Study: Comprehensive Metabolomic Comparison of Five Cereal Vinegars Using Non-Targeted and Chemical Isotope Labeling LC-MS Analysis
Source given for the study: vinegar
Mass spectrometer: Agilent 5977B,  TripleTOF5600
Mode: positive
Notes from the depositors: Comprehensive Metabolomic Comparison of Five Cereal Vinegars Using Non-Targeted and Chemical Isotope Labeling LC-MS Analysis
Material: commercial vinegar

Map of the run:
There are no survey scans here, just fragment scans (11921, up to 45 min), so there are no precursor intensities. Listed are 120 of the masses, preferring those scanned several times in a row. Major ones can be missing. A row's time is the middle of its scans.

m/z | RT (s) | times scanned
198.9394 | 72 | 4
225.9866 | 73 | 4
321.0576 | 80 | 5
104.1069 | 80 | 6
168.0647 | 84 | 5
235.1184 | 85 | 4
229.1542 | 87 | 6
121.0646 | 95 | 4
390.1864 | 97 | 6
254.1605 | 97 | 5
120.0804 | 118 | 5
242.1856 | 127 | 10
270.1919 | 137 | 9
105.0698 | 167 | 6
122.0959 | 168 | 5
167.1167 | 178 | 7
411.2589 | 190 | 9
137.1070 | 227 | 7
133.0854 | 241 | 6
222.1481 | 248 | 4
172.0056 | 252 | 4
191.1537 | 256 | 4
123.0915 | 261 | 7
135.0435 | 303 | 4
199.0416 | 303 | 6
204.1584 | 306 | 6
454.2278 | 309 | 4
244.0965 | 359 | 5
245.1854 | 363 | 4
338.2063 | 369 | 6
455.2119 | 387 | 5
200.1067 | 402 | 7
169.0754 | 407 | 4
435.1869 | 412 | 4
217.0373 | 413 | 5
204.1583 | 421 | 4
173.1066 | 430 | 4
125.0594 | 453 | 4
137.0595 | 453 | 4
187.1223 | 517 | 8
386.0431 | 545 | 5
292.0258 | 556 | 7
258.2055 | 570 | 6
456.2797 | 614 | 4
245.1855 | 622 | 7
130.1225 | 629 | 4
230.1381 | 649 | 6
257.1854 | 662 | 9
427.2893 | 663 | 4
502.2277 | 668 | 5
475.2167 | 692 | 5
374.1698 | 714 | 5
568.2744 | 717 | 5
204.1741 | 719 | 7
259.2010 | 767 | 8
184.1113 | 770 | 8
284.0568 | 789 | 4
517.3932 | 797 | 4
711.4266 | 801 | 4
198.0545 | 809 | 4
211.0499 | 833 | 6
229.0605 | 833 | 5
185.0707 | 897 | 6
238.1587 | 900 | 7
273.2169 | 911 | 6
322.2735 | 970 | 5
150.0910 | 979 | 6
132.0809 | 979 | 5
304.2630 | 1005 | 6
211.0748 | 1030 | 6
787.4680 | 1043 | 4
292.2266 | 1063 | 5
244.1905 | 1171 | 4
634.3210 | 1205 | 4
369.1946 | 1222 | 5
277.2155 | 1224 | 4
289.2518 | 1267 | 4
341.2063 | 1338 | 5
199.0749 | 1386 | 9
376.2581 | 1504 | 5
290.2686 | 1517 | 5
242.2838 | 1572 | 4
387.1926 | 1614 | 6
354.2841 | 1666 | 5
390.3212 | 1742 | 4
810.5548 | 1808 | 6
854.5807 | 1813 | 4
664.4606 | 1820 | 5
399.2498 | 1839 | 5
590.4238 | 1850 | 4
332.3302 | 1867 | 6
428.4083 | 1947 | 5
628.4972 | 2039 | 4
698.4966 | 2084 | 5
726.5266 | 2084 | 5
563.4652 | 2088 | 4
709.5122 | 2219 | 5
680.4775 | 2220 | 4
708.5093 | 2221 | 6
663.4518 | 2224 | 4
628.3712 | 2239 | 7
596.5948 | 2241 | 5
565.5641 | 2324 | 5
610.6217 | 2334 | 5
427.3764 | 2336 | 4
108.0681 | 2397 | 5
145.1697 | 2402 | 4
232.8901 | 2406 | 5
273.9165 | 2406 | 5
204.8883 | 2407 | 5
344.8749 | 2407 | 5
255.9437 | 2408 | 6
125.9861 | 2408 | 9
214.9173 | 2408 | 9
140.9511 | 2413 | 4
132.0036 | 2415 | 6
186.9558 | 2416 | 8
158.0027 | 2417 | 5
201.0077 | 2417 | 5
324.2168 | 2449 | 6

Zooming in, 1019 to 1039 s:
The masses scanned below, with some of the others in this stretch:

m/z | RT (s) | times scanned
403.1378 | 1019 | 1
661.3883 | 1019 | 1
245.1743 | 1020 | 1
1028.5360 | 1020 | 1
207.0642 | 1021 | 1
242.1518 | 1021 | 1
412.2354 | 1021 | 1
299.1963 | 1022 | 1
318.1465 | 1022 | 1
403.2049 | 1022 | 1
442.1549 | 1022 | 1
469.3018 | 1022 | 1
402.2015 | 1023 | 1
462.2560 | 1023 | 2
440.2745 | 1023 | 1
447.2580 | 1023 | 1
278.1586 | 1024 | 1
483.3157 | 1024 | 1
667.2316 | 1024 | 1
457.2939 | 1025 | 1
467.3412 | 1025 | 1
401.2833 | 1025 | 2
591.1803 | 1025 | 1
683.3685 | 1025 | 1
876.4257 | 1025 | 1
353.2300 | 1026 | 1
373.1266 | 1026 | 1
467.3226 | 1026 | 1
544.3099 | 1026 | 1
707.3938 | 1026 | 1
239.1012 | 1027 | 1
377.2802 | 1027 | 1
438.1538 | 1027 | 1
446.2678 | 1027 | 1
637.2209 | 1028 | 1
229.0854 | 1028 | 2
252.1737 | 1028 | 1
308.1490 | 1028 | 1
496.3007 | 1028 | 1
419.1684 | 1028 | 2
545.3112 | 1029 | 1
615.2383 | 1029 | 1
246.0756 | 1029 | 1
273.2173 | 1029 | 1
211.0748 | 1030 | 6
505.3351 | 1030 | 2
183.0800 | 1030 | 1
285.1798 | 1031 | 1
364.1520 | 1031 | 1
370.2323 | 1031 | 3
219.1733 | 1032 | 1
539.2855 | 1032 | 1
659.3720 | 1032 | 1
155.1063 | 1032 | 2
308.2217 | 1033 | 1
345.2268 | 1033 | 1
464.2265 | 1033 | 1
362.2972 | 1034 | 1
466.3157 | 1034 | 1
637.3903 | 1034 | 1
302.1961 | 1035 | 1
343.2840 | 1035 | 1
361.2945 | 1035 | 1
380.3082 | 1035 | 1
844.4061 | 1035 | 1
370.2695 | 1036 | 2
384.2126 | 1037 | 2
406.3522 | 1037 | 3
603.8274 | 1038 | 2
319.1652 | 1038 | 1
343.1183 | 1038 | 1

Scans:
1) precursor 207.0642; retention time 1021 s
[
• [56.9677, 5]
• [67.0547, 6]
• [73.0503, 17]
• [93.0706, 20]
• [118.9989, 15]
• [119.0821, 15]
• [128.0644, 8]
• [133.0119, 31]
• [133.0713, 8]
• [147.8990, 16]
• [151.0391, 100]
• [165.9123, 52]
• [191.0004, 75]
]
Tentative composition C11H11O4+.

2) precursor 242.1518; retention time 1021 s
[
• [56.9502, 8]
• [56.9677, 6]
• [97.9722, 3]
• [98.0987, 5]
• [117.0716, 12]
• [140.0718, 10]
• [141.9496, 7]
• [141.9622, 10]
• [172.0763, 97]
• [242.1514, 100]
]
Small ions: 140.0718 C7H10NO2+. Tentative formulas, best first: C16H20NO+ 0.20.

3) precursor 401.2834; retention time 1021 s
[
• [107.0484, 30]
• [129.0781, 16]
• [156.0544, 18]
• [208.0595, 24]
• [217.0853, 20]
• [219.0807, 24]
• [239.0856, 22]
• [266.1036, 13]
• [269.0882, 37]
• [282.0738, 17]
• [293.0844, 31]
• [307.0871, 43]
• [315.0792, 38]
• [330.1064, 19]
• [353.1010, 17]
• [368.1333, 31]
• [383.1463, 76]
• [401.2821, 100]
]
Unknown.

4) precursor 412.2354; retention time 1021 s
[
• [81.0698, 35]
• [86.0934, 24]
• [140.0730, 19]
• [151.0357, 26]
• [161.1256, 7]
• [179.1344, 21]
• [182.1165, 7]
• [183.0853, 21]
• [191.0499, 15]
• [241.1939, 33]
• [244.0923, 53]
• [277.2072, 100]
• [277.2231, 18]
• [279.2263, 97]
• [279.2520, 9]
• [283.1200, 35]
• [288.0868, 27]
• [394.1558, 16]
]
Small ions: 81.0698 C6H9+.

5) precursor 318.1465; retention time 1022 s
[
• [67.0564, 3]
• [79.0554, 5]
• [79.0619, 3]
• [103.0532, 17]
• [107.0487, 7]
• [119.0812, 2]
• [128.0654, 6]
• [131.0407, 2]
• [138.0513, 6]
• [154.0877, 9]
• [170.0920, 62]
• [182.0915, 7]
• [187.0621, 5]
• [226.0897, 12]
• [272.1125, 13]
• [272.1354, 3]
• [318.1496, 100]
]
Small ions: 170.0920 C7H12N3O2+, 79.0554 C6H7+. Tentative formulas, best first: C13H24N3O4S+ 0.08.

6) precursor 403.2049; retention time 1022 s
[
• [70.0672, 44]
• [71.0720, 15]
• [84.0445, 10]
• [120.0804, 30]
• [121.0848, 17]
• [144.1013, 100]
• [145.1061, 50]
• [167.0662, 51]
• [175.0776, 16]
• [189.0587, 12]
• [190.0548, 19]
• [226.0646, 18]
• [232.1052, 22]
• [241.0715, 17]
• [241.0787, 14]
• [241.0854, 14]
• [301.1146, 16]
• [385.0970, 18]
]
Small ions: 120.0804 C8H10N+, 84.0445 C4H6NO+. Possible markers: 120.0804 (phenylalanine immonium).

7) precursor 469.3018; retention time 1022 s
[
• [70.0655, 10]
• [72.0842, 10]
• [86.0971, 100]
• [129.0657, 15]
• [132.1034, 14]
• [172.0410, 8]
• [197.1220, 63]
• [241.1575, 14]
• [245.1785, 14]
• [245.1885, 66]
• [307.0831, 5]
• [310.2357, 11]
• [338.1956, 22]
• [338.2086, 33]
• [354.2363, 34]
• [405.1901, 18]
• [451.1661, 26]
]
Composition C23H41N4O6+; not identified further. Estimated probability 0.95.
Peak assignments: 338.2086: C17H28N3O4+ (loss of C6H13NO2); 338.1956: C18H28NO5+ (loss of C5H13N3O); 245.1785: C16H23NO+•; 129.0657: C5H9N2O2+; 86.0971: C5H12N+; 70.0655: C4H8N+

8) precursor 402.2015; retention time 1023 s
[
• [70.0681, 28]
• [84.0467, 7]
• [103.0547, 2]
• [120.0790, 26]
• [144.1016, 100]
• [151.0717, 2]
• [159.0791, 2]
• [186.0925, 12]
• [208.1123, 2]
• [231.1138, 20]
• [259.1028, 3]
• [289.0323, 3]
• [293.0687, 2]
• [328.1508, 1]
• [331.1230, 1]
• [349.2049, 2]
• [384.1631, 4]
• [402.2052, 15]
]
Tentative composition C21H28N3O5+. Estimated probability 0.69.
Peak assignments: 402.2052: precursor; 231.1138: C13H15N2O2+ (loss of C8H13NO3); 186.0925: C12H12NO+; 144.1016: C7H14NO2+

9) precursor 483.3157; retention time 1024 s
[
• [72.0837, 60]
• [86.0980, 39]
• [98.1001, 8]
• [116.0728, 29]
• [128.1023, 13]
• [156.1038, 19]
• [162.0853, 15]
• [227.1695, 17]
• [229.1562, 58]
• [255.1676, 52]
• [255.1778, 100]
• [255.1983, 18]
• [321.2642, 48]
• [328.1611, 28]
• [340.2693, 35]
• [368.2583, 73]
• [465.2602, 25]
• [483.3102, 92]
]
Mass differences fit C6H10O5 to 321.2642.

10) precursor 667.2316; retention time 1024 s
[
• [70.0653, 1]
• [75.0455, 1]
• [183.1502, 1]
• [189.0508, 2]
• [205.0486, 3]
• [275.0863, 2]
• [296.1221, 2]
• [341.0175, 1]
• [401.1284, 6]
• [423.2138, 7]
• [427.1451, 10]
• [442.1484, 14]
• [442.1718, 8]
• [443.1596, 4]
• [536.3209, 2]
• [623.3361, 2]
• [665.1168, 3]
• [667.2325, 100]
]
Small ions: 70.0653 C4H8N+. Tentative formulas, best first: C30H39N2O15+ 0.09.

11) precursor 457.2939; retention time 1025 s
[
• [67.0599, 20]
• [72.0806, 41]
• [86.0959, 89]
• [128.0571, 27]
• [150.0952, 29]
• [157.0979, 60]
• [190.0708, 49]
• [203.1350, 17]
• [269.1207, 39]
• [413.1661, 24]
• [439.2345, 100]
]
Small ions: 86.0959 C5H12N+, 72.0806 C4H10N+. Possible markers: 86.0959 (leucine or isoleucine immonium).

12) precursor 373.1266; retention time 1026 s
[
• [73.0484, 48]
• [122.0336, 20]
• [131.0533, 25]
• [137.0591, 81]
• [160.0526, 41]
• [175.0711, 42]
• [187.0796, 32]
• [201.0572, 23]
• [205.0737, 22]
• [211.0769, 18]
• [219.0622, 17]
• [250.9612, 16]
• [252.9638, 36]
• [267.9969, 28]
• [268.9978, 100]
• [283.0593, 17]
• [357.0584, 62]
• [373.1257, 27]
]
Mass differences fit C6H10O5 to 211.0769.

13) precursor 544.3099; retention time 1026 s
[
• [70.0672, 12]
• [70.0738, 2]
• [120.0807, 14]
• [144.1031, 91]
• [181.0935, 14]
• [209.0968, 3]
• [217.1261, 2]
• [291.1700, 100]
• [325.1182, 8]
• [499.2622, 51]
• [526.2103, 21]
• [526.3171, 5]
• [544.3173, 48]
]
Small ions: 144.1031 C7H14NO2+, 120.0807 C8H10N+.

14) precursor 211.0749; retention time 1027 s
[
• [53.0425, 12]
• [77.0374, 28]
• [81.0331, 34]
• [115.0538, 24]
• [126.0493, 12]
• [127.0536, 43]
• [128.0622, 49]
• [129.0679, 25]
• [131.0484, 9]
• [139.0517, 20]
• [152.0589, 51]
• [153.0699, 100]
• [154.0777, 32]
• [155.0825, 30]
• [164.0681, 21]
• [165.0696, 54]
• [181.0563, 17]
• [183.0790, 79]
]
Composition C14H11O2+; not identified further. This ion alone may not settle the call. Estimated probability 0.98.
Peak assignments: 165.0696: C13H9+ (loss of CH2O2); 154.0777: C12H10+•; 153.0699: C12H9+ (loss of C2H2O2); 131.0484: C9H7O+ (loss of C5H4O); 128.0622: C10H8+•; 127.0536: C10H7+ (loss of C4H4O2); 115.0538: C9H7+ (loss of C5H4O2); 81.0331: C5H5O+ (loss of C9H6O)

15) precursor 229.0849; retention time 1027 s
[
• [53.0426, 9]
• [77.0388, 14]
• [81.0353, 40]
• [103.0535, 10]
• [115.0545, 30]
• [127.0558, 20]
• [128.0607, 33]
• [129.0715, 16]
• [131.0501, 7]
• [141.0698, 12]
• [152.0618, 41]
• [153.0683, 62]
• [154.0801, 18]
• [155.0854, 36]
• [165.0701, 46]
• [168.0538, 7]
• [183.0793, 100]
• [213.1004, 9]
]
C14H13O3+; most likely C14H12O3 as [M+H]+. No structure assigned. Estimated probability 0.98.
Peak assignments: 183.0793: C13H11O+ (loss of CH2O2); 165.0701: C13H9+ (loss of CH2O2 + H2O); 155.0854: C12H11+ (loss of C2H2O3); 152.0618: C12H8+•; 141.0698: C11H9+ (loss of C3H4O3); 131.0501: C9H7O+ (loss of C5H6O2); 115.0545: C9H7+ (loss of C5H6O3); 103.0535: C8H7+ (loss of C6H6O3); 77.0388: C6H5+ (loss of C8H8O3)

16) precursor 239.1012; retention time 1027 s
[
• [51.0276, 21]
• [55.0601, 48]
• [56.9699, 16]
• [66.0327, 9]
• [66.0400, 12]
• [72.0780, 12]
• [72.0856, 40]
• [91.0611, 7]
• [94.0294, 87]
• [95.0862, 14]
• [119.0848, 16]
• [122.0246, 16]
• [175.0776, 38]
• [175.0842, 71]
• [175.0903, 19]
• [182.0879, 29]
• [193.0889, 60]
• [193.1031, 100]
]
Unassigned.

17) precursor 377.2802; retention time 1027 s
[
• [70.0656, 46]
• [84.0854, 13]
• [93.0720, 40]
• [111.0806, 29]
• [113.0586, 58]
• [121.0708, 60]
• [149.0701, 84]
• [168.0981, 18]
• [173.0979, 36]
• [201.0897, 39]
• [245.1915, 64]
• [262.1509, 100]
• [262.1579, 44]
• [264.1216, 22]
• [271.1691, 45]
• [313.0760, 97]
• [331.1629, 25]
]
Tentative composition C22H37N2O3+. A better scan would help confirm this.

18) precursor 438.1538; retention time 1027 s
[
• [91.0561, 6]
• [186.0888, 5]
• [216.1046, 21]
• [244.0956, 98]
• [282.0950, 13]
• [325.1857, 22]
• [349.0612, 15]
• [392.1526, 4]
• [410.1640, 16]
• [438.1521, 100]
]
Tentative formulas, best first: C19H29NNaO7S+ 0.13.

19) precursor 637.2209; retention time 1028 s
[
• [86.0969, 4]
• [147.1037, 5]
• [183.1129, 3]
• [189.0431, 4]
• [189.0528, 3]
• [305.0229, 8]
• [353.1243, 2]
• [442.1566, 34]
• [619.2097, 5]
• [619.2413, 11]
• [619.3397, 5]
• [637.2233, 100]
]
Mass differences fit H2O to 619.2097. Small ions: 86.0969 C5H12N+.

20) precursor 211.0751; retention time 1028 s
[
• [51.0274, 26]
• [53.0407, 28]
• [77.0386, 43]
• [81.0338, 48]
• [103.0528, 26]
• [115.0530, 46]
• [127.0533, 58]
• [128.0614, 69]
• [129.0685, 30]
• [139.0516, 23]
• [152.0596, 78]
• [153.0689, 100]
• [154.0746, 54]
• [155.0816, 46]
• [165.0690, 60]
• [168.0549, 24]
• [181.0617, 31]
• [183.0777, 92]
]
Comes out with scan 15, and together they fit one molecule, C14H12O3, as [M+H]+ there and [M+H-H2O]+ here. Going by this scan only: Small ions: 77.0386 C6H5+.

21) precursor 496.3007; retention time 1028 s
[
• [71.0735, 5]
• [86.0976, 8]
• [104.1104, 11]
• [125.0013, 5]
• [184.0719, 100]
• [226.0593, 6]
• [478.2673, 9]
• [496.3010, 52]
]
Composition C23H47NO8P+; not identified further. Estimated probability 1.00.
Peak assignments: 496.3010: precursor; 86.0976: C5H12N+

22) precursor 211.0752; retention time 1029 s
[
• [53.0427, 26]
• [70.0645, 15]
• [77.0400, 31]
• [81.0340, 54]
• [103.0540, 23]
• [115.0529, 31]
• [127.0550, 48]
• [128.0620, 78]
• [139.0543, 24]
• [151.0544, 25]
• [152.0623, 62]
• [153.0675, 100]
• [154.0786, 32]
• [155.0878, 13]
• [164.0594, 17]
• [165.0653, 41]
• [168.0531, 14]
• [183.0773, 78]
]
Comes out with scan 15, and the two masses fit one molecule, C14H12O3, as [M+H]+ there and [M+H-H2O]+ here. From this scan alone: Mass differences fit C2H4O2 to 151.0544. Small ions: 127.0550 C10H7+, 103.0540 C8H7+, 81.0340 C5H5O+, 70.0645 C4H8N+. Possible markers: 70.0645 (proline immonium).

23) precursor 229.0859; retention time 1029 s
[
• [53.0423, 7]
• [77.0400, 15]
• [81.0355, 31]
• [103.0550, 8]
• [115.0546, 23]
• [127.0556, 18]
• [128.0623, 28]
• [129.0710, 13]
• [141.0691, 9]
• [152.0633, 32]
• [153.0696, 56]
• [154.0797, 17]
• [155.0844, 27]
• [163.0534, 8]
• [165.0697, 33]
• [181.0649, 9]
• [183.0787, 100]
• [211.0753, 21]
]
C14H13O3+; most likely C14H12O3 as [M+H]+. No structure assigned.

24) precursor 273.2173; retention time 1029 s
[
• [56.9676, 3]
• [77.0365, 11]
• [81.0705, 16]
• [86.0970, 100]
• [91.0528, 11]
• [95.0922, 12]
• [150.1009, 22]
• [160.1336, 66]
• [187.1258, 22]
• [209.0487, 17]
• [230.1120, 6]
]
Small ions: 86.0970 C5H12N+, 81.0705 C6H9+. Possible markers: 86.0970 (leucine or isoleucine immonium). Tentative formulas, best first: C14H29N2O3+ 0.27.

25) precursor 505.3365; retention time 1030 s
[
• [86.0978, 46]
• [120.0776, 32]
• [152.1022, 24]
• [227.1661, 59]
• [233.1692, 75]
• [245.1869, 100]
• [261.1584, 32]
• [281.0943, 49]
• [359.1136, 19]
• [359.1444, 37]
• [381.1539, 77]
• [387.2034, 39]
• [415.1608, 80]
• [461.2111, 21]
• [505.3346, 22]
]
Composition C27H45N4O5+; not identified further. A better scan would help confirm this.

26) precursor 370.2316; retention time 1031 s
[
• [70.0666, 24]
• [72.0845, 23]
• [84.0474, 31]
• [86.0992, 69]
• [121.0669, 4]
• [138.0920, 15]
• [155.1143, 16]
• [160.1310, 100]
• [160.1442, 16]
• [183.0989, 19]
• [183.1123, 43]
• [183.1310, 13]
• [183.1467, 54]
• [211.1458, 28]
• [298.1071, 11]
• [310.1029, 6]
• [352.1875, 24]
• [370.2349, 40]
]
Small ions: 160.1442 C7H18N3O+, 138.0920 C8H12NO+.

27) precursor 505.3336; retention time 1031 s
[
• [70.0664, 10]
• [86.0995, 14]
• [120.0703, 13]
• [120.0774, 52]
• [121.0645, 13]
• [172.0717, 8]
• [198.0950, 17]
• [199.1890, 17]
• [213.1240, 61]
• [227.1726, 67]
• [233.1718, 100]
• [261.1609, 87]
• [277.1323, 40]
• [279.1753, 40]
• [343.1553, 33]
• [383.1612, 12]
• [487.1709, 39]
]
Tentative composition C27H45N4O5+. A better scan would help confirm this.

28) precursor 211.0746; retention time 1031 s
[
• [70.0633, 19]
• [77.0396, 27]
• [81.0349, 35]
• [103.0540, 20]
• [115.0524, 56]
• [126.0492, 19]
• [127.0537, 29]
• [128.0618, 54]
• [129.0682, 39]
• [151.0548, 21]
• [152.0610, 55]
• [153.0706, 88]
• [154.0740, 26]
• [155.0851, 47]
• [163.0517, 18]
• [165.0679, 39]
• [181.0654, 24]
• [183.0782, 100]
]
Comes out with scan 15, and the two masses fit one molecule, C14H12O3, as [M+H]+ there and [M+H-H2O]+ here. Without that clue: Mass differences fit CH2O to 181.0654, C2H4O2 to 151.0548. Small ions: 155.0851 C12H11+, 127.0537 C10H7+, 103.0540 C8H7+, 77.0396 C6H5+.

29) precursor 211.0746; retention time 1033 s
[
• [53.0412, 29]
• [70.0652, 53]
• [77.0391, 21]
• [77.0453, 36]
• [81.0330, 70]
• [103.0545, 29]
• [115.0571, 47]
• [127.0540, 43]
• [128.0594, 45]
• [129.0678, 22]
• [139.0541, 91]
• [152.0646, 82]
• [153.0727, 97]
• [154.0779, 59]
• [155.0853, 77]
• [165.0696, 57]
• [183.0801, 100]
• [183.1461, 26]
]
Appears at about the same time as scan 15, and the two masses fit one molecule, C14H12O3, as [M+H]+ there and [M+H-H2O]+ here. From this scan alone: Mass differences fit CO to 183.0801, CH2O2 to 165.0696. Small ions: 155.0853 C12H11+, 127.0540 C10H7+, 103.0545 C8H7+, 77.0391 C6H5+, 70.0652 C4H8N+. Possible markers: 70.0652 (proline immonium).

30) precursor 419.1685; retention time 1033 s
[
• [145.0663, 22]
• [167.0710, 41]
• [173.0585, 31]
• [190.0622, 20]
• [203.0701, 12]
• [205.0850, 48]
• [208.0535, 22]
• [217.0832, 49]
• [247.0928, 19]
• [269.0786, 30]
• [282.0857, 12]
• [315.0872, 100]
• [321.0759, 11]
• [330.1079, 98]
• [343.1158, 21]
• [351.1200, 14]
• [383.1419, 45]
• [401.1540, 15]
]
[M+H]+ of C22H26O8; best candidate, uncertain: syringaresinol, COc1cc(C2OCC3C(c4cc(OC)c(O)c(OC)c4)OCC23)cc(OC)c1O. Estimated probability 0.63.
Structure candidates for C22H26O8 [M+H]+, most likely first: syringaresinol, COc1cc(C2OCC3C(c4cc(OC)c(O)c(OC)c4)OCC23)cc(OC)c1O: 0.63; none of these: 0.37
Peak assignments: 343.1158: C19H19O6+ (loss of C3H8O2); 330.1079: C18H18O6+•; 321.0759: C19H13O5+; 315.0872: C17H15O6+ (loss of C5H12O2); 208.0535: C14H8O2+•; 205.0850: C12H13O3+; 203.0701: C12H11O3+; 190.0622: C11H10O3+•; 167.0710: C9H11O3+

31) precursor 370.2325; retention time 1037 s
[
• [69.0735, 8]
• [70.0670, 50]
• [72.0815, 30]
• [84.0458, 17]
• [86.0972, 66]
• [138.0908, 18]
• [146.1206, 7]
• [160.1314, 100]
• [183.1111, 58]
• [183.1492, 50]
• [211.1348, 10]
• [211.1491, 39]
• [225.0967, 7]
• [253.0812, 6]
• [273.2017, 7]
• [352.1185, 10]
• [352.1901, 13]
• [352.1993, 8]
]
Small ions: 86.0972 C5H12N+, 72.0815 C4H10N+. Possible markers: 86.0972 (leucine or isoleucine immonium).

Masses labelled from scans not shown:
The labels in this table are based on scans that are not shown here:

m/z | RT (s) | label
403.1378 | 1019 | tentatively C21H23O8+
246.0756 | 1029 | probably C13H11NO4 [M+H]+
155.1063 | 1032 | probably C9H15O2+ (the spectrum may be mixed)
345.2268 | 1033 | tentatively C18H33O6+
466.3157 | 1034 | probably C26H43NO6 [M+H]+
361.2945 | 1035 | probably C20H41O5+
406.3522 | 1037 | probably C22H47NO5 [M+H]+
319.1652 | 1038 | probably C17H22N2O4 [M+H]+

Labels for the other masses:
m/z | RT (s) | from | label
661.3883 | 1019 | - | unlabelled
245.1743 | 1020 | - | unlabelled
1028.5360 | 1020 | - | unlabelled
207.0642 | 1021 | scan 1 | tentatively C11H11O4+
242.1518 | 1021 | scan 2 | unlabelled
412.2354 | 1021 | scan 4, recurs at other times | unlabelled (perhaps background, or a peak's tail)
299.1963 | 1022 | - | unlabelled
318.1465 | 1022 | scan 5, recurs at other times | unlabelled (perhaps background, or a peak's tail)
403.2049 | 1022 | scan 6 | unlabelled
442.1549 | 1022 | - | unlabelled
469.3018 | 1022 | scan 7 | C23H41N4O6+
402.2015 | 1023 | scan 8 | tentatively C21H28N3O5+
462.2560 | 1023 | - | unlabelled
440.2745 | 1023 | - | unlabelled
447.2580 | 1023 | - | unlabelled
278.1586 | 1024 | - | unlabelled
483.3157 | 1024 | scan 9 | unlabelled
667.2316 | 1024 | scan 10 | unlabelled
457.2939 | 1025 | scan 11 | unlabelled
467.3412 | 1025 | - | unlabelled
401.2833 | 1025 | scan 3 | unlabelled
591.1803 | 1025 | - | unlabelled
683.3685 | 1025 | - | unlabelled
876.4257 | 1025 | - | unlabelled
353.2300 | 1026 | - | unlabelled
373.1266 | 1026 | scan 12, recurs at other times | unlabelled (perhaps background, or a peak's tail)
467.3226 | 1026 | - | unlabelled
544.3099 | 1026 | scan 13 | unlabelled
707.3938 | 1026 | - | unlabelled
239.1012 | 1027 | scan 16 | unlabelled
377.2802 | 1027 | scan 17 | tentatively C22H37N2O3+
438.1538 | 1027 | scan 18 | unlabelled
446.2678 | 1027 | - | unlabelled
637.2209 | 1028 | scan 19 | unlabelled
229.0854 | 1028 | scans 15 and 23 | probably C14H12O3 [M+H]+
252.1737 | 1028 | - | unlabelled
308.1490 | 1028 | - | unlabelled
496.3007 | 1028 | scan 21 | C23H47NO8P+
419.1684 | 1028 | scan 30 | tentatively syringaresinol, C22H26O8 [M+H]+
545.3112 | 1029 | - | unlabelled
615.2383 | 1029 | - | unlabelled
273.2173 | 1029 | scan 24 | unlabelled
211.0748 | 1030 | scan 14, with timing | probably [M+H-H2O]+ of the molecule that gives 229.0854 (C14H12O3)
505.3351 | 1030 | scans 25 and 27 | probably C27H45N4O5+
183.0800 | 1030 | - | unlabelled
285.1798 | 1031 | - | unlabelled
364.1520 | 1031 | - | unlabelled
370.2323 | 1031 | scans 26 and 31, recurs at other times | unlabelled (perhaps background, or a peak's tail)
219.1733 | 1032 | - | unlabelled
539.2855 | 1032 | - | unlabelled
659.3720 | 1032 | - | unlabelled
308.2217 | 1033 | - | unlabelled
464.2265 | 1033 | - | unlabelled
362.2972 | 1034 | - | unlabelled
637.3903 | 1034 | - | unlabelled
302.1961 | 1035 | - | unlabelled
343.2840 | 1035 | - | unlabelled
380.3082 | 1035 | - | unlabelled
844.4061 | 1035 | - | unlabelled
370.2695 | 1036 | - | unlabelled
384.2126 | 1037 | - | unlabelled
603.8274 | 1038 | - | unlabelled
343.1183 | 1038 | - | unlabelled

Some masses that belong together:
- At 1028 s, 2 masses probably come from one molecule, C14H12O3: 229.0854 [M+H]+ and 211.0748 [M+H-H2O]+.